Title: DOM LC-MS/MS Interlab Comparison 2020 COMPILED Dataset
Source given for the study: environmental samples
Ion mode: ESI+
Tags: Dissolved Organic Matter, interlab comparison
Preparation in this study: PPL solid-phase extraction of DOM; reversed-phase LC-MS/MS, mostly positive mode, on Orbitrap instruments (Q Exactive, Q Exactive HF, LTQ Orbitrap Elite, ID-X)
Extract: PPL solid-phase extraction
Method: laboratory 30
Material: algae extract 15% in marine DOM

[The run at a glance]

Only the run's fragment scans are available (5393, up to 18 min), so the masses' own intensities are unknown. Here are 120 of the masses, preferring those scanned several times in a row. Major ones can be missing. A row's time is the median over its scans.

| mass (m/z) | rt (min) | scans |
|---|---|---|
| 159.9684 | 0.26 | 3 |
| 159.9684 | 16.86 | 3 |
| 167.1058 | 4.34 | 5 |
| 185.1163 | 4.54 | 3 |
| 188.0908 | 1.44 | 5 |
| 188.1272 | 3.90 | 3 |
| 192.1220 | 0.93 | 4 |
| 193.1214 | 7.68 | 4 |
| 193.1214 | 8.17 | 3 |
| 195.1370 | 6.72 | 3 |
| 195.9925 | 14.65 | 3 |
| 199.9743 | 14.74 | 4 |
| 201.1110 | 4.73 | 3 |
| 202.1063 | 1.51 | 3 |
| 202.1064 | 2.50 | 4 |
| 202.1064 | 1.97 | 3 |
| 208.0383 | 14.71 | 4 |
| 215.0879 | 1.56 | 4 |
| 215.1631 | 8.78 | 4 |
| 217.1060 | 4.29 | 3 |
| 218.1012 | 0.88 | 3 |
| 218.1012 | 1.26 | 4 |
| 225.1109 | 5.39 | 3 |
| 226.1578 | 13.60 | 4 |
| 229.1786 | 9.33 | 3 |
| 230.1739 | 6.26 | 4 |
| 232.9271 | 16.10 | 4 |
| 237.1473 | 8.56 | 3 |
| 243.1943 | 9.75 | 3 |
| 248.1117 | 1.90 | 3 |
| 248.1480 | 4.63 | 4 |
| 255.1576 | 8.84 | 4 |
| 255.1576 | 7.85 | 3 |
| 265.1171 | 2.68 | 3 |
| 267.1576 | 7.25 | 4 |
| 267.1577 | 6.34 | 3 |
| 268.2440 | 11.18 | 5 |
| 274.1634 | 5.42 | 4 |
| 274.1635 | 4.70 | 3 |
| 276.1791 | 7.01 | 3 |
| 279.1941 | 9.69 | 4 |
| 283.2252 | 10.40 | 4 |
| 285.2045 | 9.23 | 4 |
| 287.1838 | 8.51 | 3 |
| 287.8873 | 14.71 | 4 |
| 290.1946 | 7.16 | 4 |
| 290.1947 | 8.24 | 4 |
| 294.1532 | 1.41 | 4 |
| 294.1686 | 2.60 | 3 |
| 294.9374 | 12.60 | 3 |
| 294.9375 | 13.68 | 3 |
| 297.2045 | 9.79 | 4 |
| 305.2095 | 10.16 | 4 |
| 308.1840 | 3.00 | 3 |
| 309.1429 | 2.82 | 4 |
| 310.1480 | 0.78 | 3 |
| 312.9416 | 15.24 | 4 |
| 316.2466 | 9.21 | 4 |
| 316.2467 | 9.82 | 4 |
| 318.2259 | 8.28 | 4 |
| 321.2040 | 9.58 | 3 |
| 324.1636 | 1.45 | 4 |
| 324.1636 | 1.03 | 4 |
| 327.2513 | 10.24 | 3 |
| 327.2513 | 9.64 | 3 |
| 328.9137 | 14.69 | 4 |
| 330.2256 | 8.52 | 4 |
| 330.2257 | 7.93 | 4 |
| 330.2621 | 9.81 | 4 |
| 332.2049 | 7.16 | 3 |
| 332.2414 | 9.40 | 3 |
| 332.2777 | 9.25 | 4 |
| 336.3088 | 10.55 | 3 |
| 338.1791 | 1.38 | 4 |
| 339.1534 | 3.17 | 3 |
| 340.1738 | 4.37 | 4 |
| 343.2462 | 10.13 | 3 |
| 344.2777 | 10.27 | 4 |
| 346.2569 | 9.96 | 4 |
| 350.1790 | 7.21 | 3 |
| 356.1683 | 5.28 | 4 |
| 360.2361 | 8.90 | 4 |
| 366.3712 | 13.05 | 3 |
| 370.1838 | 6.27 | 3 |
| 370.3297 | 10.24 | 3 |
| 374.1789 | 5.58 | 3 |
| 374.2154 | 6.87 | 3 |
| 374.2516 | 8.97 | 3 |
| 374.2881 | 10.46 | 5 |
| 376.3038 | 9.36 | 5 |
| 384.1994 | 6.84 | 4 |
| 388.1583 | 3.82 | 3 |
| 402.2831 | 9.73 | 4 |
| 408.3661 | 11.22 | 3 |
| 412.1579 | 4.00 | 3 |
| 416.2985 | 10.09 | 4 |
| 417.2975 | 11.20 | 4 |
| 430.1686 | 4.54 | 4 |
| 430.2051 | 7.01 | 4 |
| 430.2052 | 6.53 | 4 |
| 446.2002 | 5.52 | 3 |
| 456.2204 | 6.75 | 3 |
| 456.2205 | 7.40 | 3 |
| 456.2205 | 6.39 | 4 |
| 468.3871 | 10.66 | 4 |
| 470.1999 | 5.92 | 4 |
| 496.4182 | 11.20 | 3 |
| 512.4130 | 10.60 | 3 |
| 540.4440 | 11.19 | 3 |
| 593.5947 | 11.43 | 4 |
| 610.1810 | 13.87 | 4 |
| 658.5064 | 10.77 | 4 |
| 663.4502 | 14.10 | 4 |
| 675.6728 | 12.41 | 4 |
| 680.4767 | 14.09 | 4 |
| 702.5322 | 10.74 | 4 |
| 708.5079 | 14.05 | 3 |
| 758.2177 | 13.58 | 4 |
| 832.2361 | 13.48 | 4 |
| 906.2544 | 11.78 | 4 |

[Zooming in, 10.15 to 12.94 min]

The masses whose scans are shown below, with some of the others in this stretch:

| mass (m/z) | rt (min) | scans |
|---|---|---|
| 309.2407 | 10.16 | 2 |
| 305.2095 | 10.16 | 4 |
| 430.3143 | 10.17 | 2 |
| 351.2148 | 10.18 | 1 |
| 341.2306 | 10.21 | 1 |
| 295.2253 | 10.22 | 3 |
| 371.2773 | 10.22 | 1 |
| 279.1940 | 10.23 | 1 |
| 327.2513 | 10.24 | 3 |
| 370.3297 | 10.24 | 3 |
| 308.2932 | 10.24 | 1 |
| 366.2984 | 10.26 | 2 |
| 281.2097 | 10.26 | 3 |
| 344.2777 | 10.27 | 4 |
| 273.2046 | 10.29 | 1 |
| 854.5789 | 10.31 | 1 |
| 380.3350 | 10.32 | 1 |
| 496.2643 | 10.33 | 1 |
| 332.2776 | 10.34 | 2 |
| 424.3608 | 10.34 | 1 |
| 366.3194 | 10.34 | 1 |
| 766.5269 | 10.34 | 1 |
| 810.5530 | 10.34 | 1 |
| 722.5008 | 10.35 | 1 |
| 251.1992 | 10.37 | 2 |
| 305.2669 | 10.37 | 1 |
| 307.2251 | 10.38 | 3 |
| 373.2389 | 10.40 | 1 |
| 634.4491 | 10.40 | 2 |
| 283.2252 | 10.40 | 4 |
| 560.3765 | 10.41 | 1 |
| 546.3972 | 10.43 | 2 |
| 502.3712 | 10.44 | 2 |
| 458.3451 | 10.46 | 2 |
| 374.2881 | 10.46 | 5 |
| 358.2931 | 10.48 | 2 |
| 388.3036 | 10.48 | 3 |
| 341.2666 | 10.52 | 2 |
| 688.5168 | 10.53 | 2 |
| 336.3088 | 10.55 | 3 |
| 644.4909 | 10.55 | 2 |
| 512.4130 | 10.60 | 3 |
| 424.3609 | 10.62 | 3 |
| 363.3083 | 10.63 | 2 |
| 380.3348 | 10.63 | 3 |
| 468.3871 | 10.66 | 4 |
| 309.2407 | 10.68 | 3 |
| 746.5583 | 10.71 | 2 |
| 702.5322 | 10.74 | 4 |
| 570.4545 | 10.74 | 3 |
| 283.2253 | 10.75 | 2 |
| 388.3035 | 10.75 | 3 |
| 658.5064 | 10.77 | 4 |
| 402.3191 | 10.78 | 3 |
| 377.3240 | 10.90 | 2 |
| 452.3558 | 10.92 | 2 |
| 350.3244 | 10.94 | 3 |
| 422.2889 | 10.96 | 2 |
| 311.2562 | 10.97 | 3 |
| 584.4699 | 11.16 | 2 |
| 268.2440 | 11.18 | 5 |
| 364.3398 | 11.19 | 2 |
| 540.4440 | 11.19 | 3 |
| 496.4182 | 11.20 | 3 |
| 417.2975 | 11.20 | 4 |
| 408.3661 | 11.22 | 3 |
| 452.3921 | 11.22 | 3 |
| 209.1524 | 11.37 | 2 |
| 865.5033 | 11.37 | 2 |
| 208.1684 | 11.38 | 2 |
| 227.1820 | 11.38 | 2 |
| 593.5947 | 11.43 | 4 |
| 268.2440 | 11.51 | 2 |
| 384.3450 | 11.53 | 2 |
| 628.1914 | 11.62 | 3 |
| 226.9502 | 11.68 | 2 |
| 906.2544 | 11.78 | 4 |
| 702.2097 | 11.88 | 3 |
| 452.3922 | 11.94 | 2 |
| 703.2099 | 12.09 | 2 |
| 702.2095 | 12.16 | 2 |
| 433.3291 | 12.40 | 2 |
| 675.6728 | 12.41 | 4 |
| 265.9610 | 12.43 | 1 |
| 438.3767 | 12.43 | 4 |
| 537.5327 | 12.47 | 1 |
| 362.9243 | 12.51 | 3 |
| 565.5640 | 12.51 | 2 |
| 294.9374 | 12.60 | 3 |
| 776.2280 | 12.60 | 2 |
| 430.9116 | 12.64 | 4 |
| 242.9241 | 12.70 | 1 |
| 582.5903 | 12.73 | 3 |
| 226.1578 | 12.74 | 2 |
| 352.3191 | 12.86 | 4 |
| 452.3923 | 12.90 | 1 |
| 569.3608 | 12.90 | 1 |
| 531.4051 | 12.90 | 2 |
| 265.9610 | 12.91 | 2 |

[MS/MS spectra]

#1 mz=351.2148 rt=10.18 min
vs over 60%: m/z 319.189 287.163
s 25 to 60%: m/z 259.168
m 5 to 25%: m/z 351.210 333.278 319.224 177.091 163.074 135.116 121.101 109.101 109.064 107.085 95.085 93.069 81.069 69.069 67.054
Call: Ion C20H31O5+, likely [M+H]+ of C20H30O5; structure open.
Peak formulas, by exact mass:
  67.054: C5H7+
  69.069: C5H9+
  81.069: C6H9+
  93.069: C7H9+
  95.085: C7H11+
  107.085: C8H11+
  109.064: C7H9O+
  109.101: C8H13+
  121.101: C9H13+
  135.116: C10H15+
  163.074: C10H11O2+
  177.091: C11H13O2+
  259.168: C17H23O2+
  287.163: C18H23O3+
  319.189: C19H27O4+

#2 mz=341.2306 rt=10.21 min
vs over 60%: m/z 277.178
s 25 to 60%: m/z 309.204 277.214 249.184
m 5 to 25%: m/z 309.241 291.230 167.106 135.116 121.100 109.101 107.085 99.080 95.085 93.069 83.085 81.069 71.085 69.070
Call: Ion C19H33O5+, likely [M+H]+ of C19H32O5; structure open.
Peak formulas, by exact mass:
  69.070: C5H9+
  71.085: C5H11+
  81.069: C6H9+
  83.085: C6H11+
  93.069: C7H9+
  95.085: C7H11+
  99.080: C6H11O+
  107.085: C8H11+
  109.101: C8H13+
  121.100: C9H13+
  135.116: C10H15+
  167.106: C10H15O2+
  249.184: C16H25O2+
  277.178: C17H25O3+
  277.214: C18H29O2+
  309.204: C18H29O4+

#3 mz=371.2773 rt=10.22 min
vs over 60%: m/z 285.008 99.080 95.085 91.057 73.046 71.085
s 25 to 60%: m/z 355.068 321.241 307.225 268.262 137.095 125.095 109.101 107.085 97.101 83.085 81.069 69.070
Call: Ion C21H39O5+, likely [M+H]+ of C21H38O5; structure open.
Peak formulas, by exact mass:
  69.070: C5H9+
  71.085: C5H11+
  81.069: C6H9+
  83.085: C6H11+
  95.085: C7H11+
  97.101: C7H13+
  99.080: C6H11O+
  107.085: C8H11+
  109.101: C8H13+
  125.095: C8H13O+
  137.095: C9H13O+
  307.225: C19H31O3+
  321.241: C20H33O3+

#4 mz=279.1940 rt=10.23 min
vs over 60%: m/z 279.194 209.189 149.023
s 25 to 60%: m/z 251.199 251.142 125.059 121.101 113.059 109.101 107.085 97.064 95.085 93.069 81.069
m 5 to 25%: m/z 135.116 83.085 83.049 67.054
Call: The ion is C17H27O3+.
Peak formulas, by exact mass:
  67.054: C5H7+
  81.069: C6H9+
  83.049: C5H7O+
  83.085: C6H11+
  93.069: C7H9+
  95.085: C7H11+
  97.064: C6H9O+
  107.085: C8H11+
  109.101: C8H13+
  113.059: C6H9O2+
  121.101: C9H13+
  125.059: C7H9O2+
  135.116: C10H15+
  209.189: C14H25O+
  251.199: C16H27O2+
  279.194: C17H27O3+ (precursor)

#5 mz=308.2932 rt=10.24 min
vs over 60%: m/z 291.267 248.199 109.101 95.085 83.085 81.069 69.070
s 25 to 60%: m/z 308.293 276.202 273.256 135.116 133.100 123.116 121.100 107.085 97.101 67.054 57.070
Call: Ion C20H38NO+, likely [M+H]+ of C20H37NO; structure open.
Peak formulas, by exact mass:
  57.070: C4H9+
  67.054: C5H7+
  69.070: C5H9+
  81.069: C6H9+
  83.085: C6H11+
  95.085: C7H11+
  97.101: C7H13+
  107.085: C8H11+
  109.101: C8H13+
  121.100: C9H13+
  123.116: C9H15+
  133.100: C10H13+
  135.116: C10H15+
  273.256: C20H33+
  291.267: C20H35O+
  308.293: C20H38NO+ (precursor)

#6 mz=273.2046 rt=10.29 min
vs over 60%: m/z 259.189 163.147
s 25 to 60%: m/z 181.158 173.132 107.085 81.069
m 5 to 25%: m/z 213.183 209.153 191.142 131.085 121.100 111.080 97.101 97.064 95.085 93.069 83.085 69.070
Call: Ion C15H29O4+, likely [M+H]+ of C15H28O4; structure open.
Candidates for C15H28O4 [M+H]+, with the chance of each:
  Dimethyl brassylate, COC(=O)CCCCCCCCCCCC(=O)OC, p=15%
  something else, p=85%
Peak formulas, by exact mass:
  69.070: C5H9+
  81.069: C6H9+
  83.085: C6H11+
  93.069: C7H9+
  95.085: C7H11+
  97.064: C6H9O+
  97.101: C7H13+
  107.085: C8H11+
  111.080: C7H11O+
  121.100: C9H13+
  131.085: C10H11+
  163.147: C12H19+
  173.132: C13H17+
  181.158: C12H21O+
  191.142: C13H19O+
  209.153: C13H21O2+
  213.183: C13H25O2+
  259.189: C14H27O4+

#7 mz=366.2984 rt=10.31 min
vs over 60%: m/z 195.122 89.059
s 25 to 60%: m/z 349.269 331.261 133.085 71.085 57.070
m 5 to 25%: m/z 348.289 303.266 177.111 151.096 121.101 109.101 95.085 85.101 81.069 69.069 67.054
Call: The ion is C22H40NO3+.
Peak formulas, by exact mass:
  57.070: C4H9+
  67.054: C5H7+
  69.069: C5H9+
  71.085: C5H11+
  81.069: C6H9+
  85.101: C6H13+
  95.085: C7H11+
  109.101: C8H13+
  121.101: C9H13+
  303.266: C21H35O+
  331.261: C22H35O2+

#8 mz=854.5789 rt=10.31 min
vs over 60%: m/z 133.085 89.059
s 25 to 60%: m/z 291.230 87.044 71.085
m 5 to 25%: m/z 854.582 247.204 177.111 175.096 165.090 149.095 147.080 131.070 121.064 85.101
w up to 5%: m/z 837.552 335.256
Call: [M+NH4]+ of C43H80O15; a weak lead is CCCCCCCCCc1ccc(OCCOCCOCCOCCOCCOCCOCCOCCOCCOCCOCCOCCOCCOCCO)cc1 or something close to it.
Candidates for C43H80O15 [M+NH4]+, with the chance of each:
  CCCCCCCCCc1ccc(OCCOCCOCCOCCOCCOCCOCCOCCOCCOCCOCCOCCOCCOCCO)cc1, p=33%
  CCC(C)CCC(CC)c1ccc(OCCOCCOCCOCCOCCOCCOCCOCCOCCOCCOCCOCCOCCOCCO)cc1, p=6%
  CCCCCCC(C)(C)c1ccc(OCCOCCOCCOCCOCCOCCOCCOCCOCCOCCOCCOCCOCCOCCO)cc1, p=4%
  something else, p=57%
Peak formulas, by exact mass:
  71.085: C5H11+
  85.101: C6H13+
  87.044: C4H7O2+
  89.059: C4H9O2+
  121.064: C8H9O+
  131.070: C6H11O3+
  133.085: C6H13O3+
  147.080: C10H11O+
  149.095: C10H13O+
  165.090: C10H13O2+
  175.096: C8H15O4+
  177.111: C8H17O4+
  247.204: C17H27O+
  291.230: C19H31O2+
  335.256: C21H35O3+
  837.552: C43H81O15+
  854.582: C43H84NO15+ (precursor)

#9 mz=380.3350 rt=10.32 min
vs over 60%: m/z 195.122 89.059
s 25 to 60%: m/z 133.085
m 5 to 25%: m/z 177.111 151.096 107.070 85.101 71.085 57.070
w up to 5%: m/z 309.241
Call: [M+NH4]+ of C20H42O5; a weak lead is 3,6,9,12-Tetraoxatetracosan-1-ol, CCCCCCCCCCCCOCCOCCOCCOCCO or something close to it.
Peak formulas, by exact mass:
  57.070: C4H9+
  71.085: C5H11+
  85.101: C6H13+
  107.070: C4H11O3+
  151.096: C6H15O4+
  195.122: C8H19O5+

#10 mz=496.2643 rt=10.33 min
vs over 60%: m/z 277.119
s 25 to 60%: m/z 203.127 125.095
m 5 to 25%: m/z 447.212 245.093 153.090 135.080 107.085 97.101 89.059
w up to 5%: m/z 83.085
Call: Ion C23H43ClNO8+, likely [M+NH4]+ of C23H39ClO8; structure open.
Peak formulas, by exact mass:
  83.085: C6H11+
  89.059: C4H9O2+
  97.101: C7H13+
  107.085: C8H11+
  125.095: C8H13O+
  135.080: C9H11O+
  153.090: C9H13O2+
  203.127: C10H19O4+
  245.093: C12H18ClO3+
  277.119: C13H22ClO4+
  447.212: C22H36ClO7+

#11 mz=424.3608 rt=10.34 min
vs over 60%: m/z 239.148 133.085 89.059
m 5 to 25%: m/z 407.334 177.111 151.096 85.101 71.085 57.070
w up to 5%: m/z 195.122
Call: Likely Laureth-5, CCCCCCCCCCCCOCCOCCOCCOCCOCCO or a close isomer (C22H46O6, [M+NH4]+).
Candidates for C22H46O6 [M+NH4]+, with the chance of each:
  Laureth-5, CCCCCCCCCCCCOCCOCCOCCOCCOCCO, p=48%
  CCCCCCCCCCC(C)OCCOCCOCCOCCOCCO, p=17%
  CCCCCCCCCC(CC)OCCOCCOCCOCCOCCO, p=9%
  CCCCCCCC(CCCC)OCCOCCOCCOCCOCCO, p=4%
  something else, p=22%
Peak formulas, by exact mass:
  57.070: C4H9+
  71.085: C5H11+
  85.101: C6H13+
  151.096: C6H15O4+
  195.122: C8H19O5+
  239.148: C10H23O6+
  407.334: C22H47O6+

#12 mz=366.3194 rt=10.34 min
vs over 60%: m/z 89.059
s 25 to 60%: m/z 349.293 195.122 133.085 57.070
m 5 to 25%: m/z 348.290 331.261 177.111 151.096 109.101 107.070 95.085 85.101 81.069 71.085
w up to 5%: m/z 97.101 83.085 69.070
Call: [M+NH4]+ of C19H40O5; a weak lead is 2-[2-[2-(2-undecoxyethoxy)ethoxy]ethoxy]ethanol, CCCCCCCCCCCOCCOCCOCCOCCO or something close to it.
Candidates for C19H40O5 [M+NH4]+, with the chance of each:
  2-[2-[2-(2-undecoxyethoxy)ethoxy]ethoxy]ethanol, CCCCCCCCCCCOCCOCCOCCOCCO, p=26%
  something else, p=74%
Peak formulas, by exact mass:
  57.070: C4H9+
  69.070: C5H9+
  71.085: C5H11+
  81.069: C6H9+
  83.085: C6H11+
  85.101: C6H13+
  95.085: C7H11+
  97.101: C7H13+
  107.070: C4H11O3+
  109.101: C8H13+
  151.096: C6H15O4+
  195.122: C8H19O5+
  349.293: C19H41O5+

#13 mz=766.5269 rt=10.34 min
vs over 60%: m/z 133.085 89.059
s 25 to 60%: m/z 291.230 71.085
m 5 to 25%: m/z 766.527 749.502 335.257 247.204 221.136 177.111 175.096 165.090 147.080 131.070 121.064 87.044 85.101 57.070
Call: [M+NH4]+ of C39H72O13; a weak lead is CCCCCCCCCc1ccc(OCCOCCOCCOCCOCCOCCOCCOCCOCCOCCOCCOCCO)cc1 or something close to it.
Candidates for C39H72O13 [M+NH4]+, with the chance of each:
  CCCCCCCCCc1ccc(OCCOCCOCCOCCOCCOCCOCCOCCOCCOCCOCCOCCO)cc1, p=33%
  CCCCCCC(C)(C)c1ccc(OCCOCCOCCOCCOCCOCCOCCOCCOCCOCCOCCOCCO)cc1, p=4%
  something else, p=63%
Peak formulas, by exact mass:
  57.070: C4H9+
  71.085: C5H11+
  85.101: C6H13+
  87.044: C4H7O2+
  89.059: C4H9O2+
  121.064: C8H9O+
  131.070: C6H11O3+
  133.085: C6H13O3+
  147.080: C10H11O+
  165.090: C10H13O2+
  175.096: C8H15O4+
  177.111: C8H17O4+
  247.204: C17H27O+
  291.230: C19H31O2+
  335.257: C21H35O3+
  749.502: C39H73O13+
  766.527: C39H76NO13+ (precursor)

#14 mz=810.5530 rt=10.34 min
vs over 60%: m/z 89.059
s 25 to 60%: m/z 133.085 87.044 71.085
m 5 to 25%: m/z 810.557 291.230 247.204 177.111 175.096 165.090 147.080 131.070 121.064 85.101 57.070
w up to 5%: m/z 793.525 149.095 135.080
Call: [M+NH4]+ of C41H76O14; a weak lead is CCCCCCCCCc1ccc(OCCOCCOCCOCCOCCOCCOCCOCCOCCOCCOCCOCCOCCO)cc1 or something close to it.
Candidates for C41H76O14 [M+NH4]+, with the chance of each:
  CCCCCCCCCc1ccc(OCCOCCOCCOCCOCCOCCOCCOCCOCCOCCOCCOCCOCCO)cc1, p=23%
  CCCCCCC(C)(C)c1ccc(OCCOCCOCCOCCOCCOCCOCCOCCOCCOCCOCCOCCOCCO)cc1, p=5%
  CCC(C)CCC(CC)c1ccc(OCCOCCOCCOCCOCCOCCOCCOCCOCCOCCOCCOCCOCCO)cc1, p=5%
  CCCCCC(C)(CC)c1ccc(OCCOCCOCCOCCOCCOCCOCCOCCOCCOCCOCCOCCOCCO)cc1, p=3%
  something else, p=64%
Peak formulas, by exact mass:
  57.070: C4H9+
  71.085: C5H11+
  85.101: C6H13+
  87.044: C4H7O2+
  89.059: C4H9O2+
  121.064: C8H9O+
  131.070: C6H11O3+
  133.085: C6H13O3+
  135.080: C9H11O+
  147.080: C10H11O+
  149.095: C10H13O+
  165.090: C10H13O2+
  175.096: C8H15O4+
  177.111: C8H17O4+
  247.204: C17H27O+
  291.230: C19H31O2+
  793.525: C41H77O14+
  810.557: C41H80NO14+ (precursor)

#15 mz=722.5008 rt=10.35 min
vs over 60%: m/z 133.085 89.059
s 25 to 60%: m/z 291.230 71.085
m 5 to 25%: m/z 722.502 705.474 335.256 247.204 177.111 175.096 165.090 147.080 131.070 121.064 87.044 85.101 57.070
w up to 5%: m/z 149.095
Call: [M+NH4]+ of C37H68O12; a weak lead is CCCCCCCCCc1ccc(OCCOCCOCCOCCOCCOCCOCCOCCOCCOCCOCCO)cc1 or something close to it.
Candidates for C37H68O12 [M+NH4]+, with the chance of each:
  CCCCCCCCCc1ccc(OCCOCCOCCOCCOCCOCCOCCOCCOCCOCCOCCO)cc1, p=37%
  CCCCCCC(C)(C)c1ccc(OCCOCCOCCOCCOCCOCCOCCOCCOCCOCCOCCO)cc1, p=11%
  CCC(C)CCC(CC)c1ccc(OCCOCCOCCOCCOCCOCCOCCOCCOCCOCCOCCO)cc1, p=6%
  something else, p=46%
Peak formulas, by exact mass:
  57.070: C4H9+
  71.085: C5H11+
  85.101: C6H13+
  87.044: C4H7O2+
  89.059: C4H9O2+
  121.064: C8H9O+
  131.070: C6H11O3+
  133.085: C6H13O3+
  147.080: C10H11O+
  149.095: C10H13O+
  165.090: C10H13O2+
  175.096: C8H15O4+
  177.111: C8H17O4+
  247.204: C17H27O+
  291.230: C19H31O2+
  335.256: C21H35O3+
  705.474: C37H69O12+
  722.502: C37H72NO12+ (precursor)

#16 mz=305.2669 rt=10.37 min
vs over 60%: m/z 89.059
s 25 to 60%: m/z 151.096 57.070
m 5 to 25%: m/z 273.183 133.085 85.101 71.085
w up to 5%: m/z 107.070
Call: [M+H]+ of C17H36O4; a weak lead is 2-[2-(2-undecoxyethoxy)ethoxy]ethanol, CCCCCCCCCCCOCCOCCOCCO or something close to it. Class: Organooxygen compounds.
Peak formulas, by exact mass:
  57.070: C4H9+
  71.085: C5H11+
  85.101: C6H13+
  107.070: C4H11O3+
  151.096: C6H15O4+

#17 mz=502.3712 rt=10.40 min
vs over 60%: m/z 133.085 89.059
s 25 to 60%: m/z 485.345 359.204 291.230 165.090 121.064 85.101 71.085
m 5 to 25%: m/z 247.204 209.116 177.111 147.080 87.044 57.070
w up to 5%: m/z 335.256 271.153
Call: Ion C27H52NO7+, likely [M+NH4]+ of C27H48O7; structure open. Class: Benzene and substituted derivatives.
Candidates for C27H48O7 [M+NH4]+, with the chance of each:
  CCCCCCC(C)(C)c1ccc(OCCOCCOCCOCCOCCOCCO)cc1, p=21%
  CCCCCCCCCc1ccc(OCCOCCOCCOCCOCCOCCO)cc1, p=14%
  something else, p=65%
Peak formulas, by exact mass:
  57.070: C4H9+
  71.085: C5H11+
  85.101: C6H13+
  87.044: C4H7O2+
  121.064: C8H9O+
  147.080: C10H11O+
  165.090: C10H13O2+
  209.116: C12H17O3+
  247.204: C17H27O+
  271.153: C14H23O5+
  359.204: C18H31O7+
  485.345: C27H49O7+

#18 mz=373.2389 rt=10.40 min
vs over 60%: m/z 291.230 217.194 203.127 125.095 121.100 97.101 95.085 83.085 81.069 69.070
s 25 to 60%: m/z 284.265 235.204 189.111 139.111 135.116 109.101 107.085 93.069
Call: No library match. Ranked ion formulas (unconfirmed): C20H37O4S+ 0.44. Fragments with one fitting formula: 139.111 C9H15O+, 135.116 C10H15+, 125.095 C8H13O+, 121.100 C9H13+, 109.101 C8H13+, 107.085 C8H11+, 97.101 C7H13+, 95.085 C7H11+, 93.069 C7H9+, 83.085 C6H11+, 81.069 C6H9+, 69.070 C5H9+.

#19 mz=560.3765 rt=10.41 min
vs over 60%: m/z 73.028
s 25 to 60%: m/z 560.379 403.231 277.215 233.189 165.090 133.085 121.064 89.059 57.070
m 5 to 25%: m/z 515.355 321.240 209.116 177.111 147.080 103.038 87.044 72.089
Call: Ion C29H54NO9+, likely [M+NH4]+ of C29H50O9; structure open.
Candidates for C29H50O9 [M+NH4]+, with the chance of each:
  CC(C)(C)CC(C)(C)c1ccc(OCCOCCOCCOCCOCCOCCOCCOC=O)cc1 (in silico), p=16%
  something else, p=84%
Peak formulas, by exact mass:
  57.070: C4H9+
  73.028: C3H5O2+
  87.044: C4H7O2+
  89.059: C4H9O2+
  103.038: C4H7O3+
  121.064: C8H9O+
  133.085: C6H13O3+
  147.080: C10H11O+
  165.090: C10H13O2+
  177.111: C8H17O4+
  209.116: C12H17O3+
  233.189: C16H25O+
  277.215: C18H29O2+
  403.231: C20H35O8+
  515.355: C28H51O8+
  560.379: C29H54NO9+ (precursor)

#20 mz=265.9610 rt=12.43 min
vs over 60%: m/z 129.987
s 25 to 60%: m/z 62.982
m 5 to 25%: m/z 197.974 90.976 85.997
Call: Reads as inorganic or metal-containing ion.

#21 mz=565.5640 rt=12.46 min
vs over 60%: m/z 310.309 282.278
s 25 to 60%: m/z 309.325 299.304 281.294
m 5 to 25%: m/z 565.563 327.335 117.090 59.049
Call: Likely N-[2-(hexadecanoylamino)ethyl]octadecanamide, CCCCCCCCCCCCCCCCCC(=O)NCCNC(=O)CCCCCCCCCCCCCCC or a close isomer (C36H72N2O2, [M+H]+). Class: Fatty Acyls.
Peak formulas, by exact mass:
  59.049: C3H7O+
  117.090: C6H13O2+
  281.294: C18H37N2+
  282.278: C18H36NO+
  299.304: C18H39N2O+
  309.325: C20H41N2+
  310.309: C20H40NO+
  327.335: C20H43N2O+
  565.563: C36H73N2O2+ (precursor)

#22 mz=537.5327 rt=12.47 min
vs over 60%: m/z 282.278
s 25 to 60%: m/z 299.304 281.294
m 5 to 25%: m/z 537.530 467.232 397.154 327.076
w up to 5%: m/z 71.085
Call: Likely N-[2-(hexadecanoylamino)ethyl]hexadecanamide, CCCCCCCCCCCCCCCC(=O)NCCNC(=O)CCCCCCCCCCCCCCC or a close isomer (C34H68N2O2, [M+H]+). Class: Fatty Acyls.
Peak formulas, by exact mass:
  71.085: C5H11+
  281.294: C18H37N2+
  282.278: C18H36NO+
  299.304: C18H39N2O+
  537.530: C34H69N2O2+ (precursor)

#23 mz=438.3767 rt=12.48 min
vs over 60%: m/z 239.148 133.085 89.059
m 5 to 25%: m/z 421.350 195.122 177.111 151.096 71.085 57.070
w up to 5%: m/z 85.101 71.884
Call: Ion C23H52NO6+, likely [M+NH4]+ of C23H48O6; structure open.
Candidates for C23H48O6 [M+NH4]+, with the chance of each:
  2-[2-[2-[2-(2-tridecoxyethoxy)ethoxy]ethoxy]ethoxy]ethanol, CCCCCCCCCCCCCOCCOCCOCCOCCOCCO, p=20%
  CCCCCCCCCCCC(C)OCCOCCOCCOCCOCCO (in silico), p=11%
  something else, p=69%
Peak formulas, by exact mass:
  57.070: C4H9+
  71.085: C5H11+
  85.101: C6H13+
  151.096: C6H15O4+
  195.122: C8H19O5+
  239.148: C10H23O6+
  421.350: C23H49O6+

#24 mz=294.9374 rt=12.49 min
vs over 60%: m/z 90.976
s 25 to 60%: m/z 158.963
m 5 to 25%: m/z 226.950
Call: Reads as salt cluster ion.

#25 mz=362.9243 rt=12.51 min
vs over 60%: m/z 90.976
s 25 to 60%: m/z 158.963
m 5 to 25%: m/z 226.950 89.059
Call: Reads as salt cluster ion.

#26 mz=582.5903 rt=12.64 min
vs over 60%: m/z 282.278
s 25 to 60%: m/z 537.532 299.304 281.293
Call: [M+NH4]+ of C36H72N2O2; a weak lead is N-[2-(hexadecanoylamino)ethyl]octadecanamide, CCCCCCCCCCCCCCCCCC(=O)NCCNC(=O)CCCCCCCCCCCCCCC or something close to it.
Peak formulas, by exact mass:
  281.293: C18H37N2+
  282.278: C18H36NO+
  299.304: C18H39N2O+
  537.532: C34H69N2O2+

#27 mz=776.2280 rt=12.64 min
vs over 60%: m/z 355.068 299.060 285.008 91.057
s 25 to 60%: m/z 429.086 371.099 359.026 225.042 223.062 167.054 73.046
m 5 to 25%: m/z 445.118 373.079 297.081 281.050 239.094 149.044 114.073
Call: Reads as siloxane background ion.

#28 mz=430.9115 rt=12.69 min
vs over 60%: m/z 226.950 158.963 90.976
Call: Reads as salt cluster ion.

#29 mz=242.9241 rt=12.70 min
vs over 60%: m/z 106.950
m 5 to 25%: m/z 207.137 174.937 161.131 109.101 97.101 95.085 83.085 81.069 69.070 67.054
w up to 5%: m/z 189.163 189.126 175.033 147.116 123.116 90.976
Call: Likely salt cluster ion: C3H3O6Na3K+.

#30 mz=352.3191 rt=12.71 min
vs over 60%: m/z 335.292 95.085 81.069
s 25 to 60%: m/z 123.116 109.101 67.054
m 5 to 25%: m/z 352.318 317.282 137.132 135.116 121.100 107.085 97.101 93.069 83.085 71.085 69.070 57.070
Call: A weak lead: FA 22:3, C22H38O2, [M+NH4]+.
Peak formulas, by exact mass:
  57.070: C4H9+
  67.054: C5H7+
  69.070: C5H9+
  71.085: C5H11+
  81.069: C6H9+
  83.085: C6H11+
  93.069: C7H9+
  95.085: C7H11+
  97.101: C7H13+
  107.085: C8H11+
  109.101: C8H13+
  121.100: C9H13+
  123.116: C9H15+
  135.116: C10H15+
  137.132: C10H17+
  317.282: C22H37O+
  335.292: C22H39O2+
  352.318: C22H42NO2+ (precursor)

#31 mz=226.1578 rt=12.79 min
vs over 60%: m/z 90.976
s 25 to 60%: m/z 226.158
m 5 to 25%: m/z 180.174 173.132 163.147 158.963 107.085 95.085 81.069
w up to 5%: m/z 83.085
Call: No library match. Formula: undetermined. Fragments with one fitting formula: 173.132 C13H17+, 107.085 C8H11+, 95.085 C7H11+, 81.069 C6H9+.

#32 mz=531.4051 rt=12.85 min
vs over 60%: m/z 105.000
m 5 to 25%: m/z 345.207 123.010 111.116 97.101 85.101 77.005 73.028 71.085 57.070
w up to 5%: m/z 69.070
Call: Level 3: C30H58O5S | [M+H]+ | C(C)CCCCCCCCCCOC(=O)CCSCCC(=O)OCCCCCCC(O)CCCCC or isomer Branching and double-bond position are not determined by this spectrum.
Peak formulas, by exact mass:
  71.085: C5H11+
  73.028: C3H5O2+
  77.005: C2H5OS+
  85.101: C6H13+
  97.101: C7H13+
  105.000: C3H5O2S+
  111.116: C8H15+
  123.010: C3H7O3S+
  345.207: C18H33O4S+

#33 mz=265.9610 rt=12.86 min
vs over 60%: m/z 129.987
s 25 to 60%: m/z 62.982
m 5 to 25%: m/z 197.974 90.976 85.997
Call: Reads as inorganic or metal-containing ion.

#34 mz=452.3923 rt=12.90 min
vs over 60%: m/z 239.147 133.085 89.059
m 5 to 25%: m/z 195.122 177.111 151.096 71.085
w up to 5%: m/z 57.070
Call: Likely CCCCCCCCCCCCCCOCCOCCOCCOCCOCCO or a close isomer (C24H50O6, [M+NH4]+). Class: Organooxygen compounds.
Peak formulas, by exact mass:
  57.070: C4H9+
  71.085: C5H11+
  151.096: C6H15O4+
  195.122: C8H19O5+
  239.147: C10H23O6+

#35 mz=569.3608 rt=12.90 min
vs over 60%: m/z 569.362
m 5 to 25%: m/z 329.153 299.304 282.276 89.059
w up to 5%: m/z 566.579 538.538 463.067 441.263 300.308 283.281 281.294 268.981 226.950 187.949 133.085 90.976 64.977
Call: Elutes with scan 32, and the two masses fit one molecule, C30H58O5S, as [M+H]+ there and [M+K]+ here. That would make the ion C30H58KO5S+.

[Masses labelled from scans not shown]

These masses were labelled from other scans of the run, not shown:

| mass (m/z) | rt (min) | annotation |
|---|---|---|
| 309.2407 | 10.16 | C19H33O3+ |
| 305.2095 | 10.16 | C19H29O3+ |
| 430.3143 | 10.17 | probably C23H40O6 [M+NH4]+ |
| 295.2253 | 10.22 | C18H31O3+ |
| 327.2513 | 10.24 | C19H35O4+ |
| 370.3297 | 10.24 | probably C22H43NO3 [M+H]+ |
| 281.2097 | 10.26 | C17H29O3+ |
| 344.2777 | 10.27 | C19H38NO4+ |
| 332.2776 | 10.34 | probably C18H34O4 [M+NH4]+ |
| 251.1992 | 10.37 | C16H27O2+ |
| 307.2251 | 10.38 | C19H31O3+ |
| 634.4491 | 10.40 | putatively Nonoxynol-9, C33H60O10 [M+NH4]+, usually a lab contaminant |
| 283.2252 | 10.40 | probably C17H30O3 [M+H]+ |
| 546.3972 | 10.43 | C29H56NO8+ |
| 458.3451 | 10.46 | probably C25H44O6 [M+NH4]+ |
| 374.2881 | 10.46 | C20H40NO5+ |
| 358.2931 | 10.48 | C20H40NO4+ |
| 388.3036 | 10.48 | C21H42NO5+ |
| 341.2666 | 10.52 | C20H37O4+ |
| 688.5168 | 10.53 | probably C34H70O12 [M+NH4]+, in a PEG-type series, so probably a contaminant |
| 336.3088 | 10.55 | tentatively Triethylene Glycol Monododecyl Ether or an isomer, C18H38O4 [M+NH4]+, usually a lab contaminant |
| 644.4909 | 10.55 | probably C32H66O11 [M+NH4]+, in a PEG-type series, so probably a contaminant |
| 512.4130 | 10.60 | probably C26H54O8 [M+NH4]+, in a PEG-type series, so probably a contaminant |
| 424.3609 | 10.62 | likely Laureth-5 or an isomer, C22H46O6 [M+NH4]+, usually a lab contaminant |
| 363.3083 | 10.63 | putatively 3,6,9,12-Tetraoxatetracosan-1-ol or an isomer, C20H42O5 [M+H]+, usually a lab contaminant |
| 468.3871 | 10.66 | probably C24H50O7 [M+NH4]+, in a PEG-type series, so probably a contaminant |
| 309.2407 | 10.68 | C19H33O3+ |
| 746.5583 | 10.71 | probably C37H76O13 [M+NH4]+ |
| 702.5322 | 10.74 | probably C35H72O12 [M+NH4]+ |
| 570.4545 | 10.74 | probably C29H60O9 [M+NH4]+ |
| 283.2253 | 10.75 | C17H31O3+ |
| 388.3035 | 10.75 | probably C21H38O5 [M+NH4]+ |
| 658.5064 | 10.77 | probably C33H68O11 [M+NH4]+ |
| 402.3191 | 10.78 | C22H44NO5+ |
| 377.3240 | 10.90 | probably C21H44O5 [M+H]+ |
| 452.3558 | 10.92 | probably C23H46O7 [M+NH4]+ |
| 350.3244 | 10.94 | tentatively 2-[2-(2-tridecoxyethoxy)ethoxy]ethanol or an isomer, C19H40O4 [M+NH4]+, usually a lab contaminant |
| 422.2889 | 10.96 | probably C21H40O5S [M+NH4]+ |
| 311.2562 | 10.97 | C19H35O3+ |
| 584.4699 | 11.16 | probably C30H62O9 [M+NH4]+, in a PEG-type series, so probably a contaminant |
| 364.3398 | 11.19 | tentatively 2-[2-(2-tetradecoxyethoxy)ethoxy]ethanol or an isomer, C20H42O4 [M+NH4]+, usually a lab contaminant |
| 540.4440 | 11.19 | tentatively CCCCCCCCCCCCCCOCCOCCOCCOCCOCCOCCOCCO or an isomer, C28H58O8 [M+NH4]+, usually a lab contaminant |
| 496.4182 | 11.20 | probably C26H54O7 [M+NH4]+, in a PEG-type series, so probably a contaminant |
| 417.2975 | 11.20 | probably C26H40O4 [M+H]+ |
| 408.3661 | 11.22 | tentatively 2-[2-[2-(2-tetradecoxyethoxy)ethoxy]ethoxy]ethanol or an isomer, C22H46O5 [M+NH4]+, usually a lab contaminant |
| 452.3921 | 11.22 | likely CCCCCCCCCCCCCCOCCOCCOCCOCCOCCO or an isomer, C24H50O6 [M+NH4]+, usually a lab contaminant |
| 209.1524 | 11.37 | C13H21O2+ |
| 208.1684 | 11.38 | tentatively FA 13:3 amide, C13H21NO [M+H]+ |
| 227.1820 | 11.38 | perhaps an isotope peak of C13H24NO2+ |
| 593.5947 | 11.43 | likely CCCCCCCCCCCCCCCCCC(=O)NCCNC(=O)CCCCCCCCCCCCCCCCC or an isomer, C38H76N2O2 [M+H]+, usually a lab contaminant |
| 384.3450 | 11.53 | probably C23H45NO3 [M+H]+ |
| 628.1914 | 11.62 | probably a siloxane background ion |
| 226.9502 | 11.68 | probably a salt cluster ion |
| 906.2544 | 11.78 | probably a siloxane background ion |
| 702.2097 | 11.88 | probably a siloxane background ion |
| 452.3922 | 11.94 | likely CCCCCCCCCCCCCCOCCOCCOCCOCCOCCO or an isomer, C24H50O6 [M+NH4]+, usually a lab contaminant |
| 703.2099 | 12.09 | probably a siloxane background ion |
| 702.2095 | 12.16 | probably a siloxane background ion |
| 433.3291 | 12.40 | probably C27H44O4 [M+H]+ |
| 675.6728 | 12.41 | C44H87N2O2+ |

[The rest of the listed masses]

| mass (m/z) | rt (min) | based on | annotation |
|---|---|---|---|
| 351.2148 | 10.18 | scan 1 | probably C20H30O5 [M+H]+ |
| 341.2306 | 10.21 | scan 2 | probably C19H32O5 [M+H]+ |
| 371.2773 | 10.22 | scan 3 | probably C21H38O5 [M+H]+ |
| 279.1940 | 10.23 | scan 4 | C17H27O3+ |
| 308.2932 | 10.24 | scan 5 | probably C20H37NO [M+H]+ |
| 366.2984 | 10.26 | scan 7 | C22H40NO3+ |
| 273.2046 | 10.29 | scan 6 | probably C15H28O4 [M+H]+ |
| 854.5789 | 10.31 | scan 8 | tentatively CCCCCCCCCc1ccc(OCCOCCOCCOCCOCCOCCOCCOCCOCCOCCOCCOCCOCCOCCO)cc1 or an isomer, C43H80O15 [M+NH4]+, usually a lab contaminant |
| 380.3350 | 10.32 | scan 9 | tentatively 3,6,9,12-Tetraoxatetracosan-1-ol or an isomer, C20H42O5 [M+NH4]+, usually a lab contaminant |
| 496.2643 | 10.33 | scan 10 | probably C23H39ClO8 [M+NH4]+ |
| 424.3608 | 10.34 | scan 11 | likely Laureth-5 or an isomer, C22H46O6 [M+NH4]+, usually a lab contaminant |
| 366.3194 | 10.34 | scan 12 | tentatively 2-[2-[2-(2-undecoxyethoxy)ethoxy]ethoxy]ethanol or an isomer, C19H40O5 [M+NH4]+, usually a lab contaminant |
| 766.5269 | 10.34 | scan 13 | tentatively CCCCCCCCCc1ccc(OCCOCCOCCOCCOCCOCCOCCOCCOCCOCCOCCOCCO)cc1 or an isomer, C39H72O13 [M+NH4]+, usually a lab contaminant |
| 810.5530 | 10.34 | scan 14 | tentatively CCCCCCCCCc1ccc(OCCOCCOCCOCCOCCOCCOCCOCCOCCOCCOCCOCCOCCO)cc1 or an isomer, C41H76O14 [M+NH4]+, usually a lab contaminant |
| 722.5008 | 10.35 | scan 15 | tentatively CCCCCCCCCc1ccc(OCCOCCOCCOCCOCCOCCOCCOCCOCCOCCOCCO)cc1 or an isomer, C37H68O12 [M+NH4]+, usually a lab contaminant |
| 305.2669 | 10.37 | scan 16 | tentatively 2-[2-(2-undecoxyethoxy)ethoxy]ethanol or an isomer, C17H36O4 [M+H]+, usually a lab contaminant |
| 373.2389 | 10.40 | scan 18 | unassigned |
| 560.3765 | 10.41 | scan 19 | probably C29H50O9 [M+NH4]+ |
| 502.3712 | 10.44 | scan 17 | probably C27H48O7 [M+NH4]+ |
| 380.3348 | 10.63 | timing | probably [M+NH4]+ of the molecule that gives 363.3083 (putatively 3,6,9,12-Tetraoxatetracosan-1-ol or an isomer), usually a lab contaminant |
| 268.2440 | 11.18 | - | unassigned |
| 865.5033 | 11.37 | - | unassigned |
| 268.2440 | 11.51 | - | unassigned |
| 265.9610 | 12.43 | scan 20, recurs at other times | probably an inorganic or metal-containing ion (perhaps background, or a peak's tail) |
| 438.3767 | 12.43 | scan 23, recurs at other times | probably C23H48O6 [M+NH4]+ (perhaps background, or a peak's tail) |
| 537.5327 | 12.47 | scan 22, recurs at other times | likely N-[2-(hexadecanoylamino)ethyl]hexadecanamide or an isomer, C34H68N2O2 [M+H]+, usually a lab contaminant (perhaps background, or a peak's tail) |
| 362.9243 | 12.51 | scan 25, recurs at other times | probably a salt cluster ion (perhaps background, or a peak's tail) |
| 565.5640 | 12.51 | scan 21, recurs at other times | likely N-[2-(hexadecanoylamino)ethyl]octadecanamide or an isomer, C36H72N2O2 [M+H]+, usually a lab contaminant (perhaps background, or a peak's tail) |
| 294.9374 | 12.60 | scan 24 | probably a salt cluster ion |
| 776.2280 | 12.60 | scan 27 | probably a siloxane background ion |
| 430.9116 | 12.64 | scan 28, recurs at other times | probably a salt cluster ion (perhaps background, or a peak's tail) |
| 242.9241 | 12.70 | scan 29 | probably a salt cluster ion |
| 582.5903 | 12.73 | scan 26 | tentatively N-[2-(hexadecanoylamino)ethyl]octadecanamide or an isomer, C36H72N2O2 [M+NH4]+, usually a lab contaminant |
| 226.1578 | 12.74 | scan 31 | unassigned |
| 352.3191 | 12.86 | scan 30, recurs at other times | tentatively FA 22:3, C22H38O2 [M+NH4]+ (perhaps background, or a peak's tail) |
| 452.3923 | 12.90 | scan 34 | likely CCCCCCCCCCCCCCOCCOCCOCCOCCOCCO or an isomer, C24H50O6 [M+NH4]+, usually a lab contaminant |
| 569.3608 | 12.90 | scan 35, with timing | probably [M+K]+ of the molecule that gives 531.4051 (tentatively CCCCCCCCCCCCOC(=O)CCSCCC(=O)OCCCCCCC(O)CCCCC or an isomer), usually a lab contaminant |
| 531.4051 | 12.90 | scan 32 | tentatively CCCCCCCCCCCCOC(=O)CCSCCC(=O)OCCCCCCC(O)CCCCC or an isomer, C30H58O5S [M+H]+, usually a lab contaminant |
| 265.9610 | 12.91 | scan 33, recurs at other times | probably an inorganic or metal-containing ion (perhaps background, or a peak's tail) |

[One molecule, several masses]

- At 10.63 min, 2 masses probably come from one molecule, putatively 3,6,9,12-Tetraoxatetracosan-1-ol or an isomer (C20H42O5), usually a lab contaminant: 363.3083 [M+H]+ and 380.3348 [M+NH4]+.
- At 12.90 min, 2 masses probably come from one molecule, tentatively CCCCCCCCCCCCOC(=O)CCSCCC(=O)OCCCCCCC(O)CCCCC or an isomer (C30H58O5S), usually a lab contaminant: 531.4051 [M+H]+ and 569.3608 [M+K]+.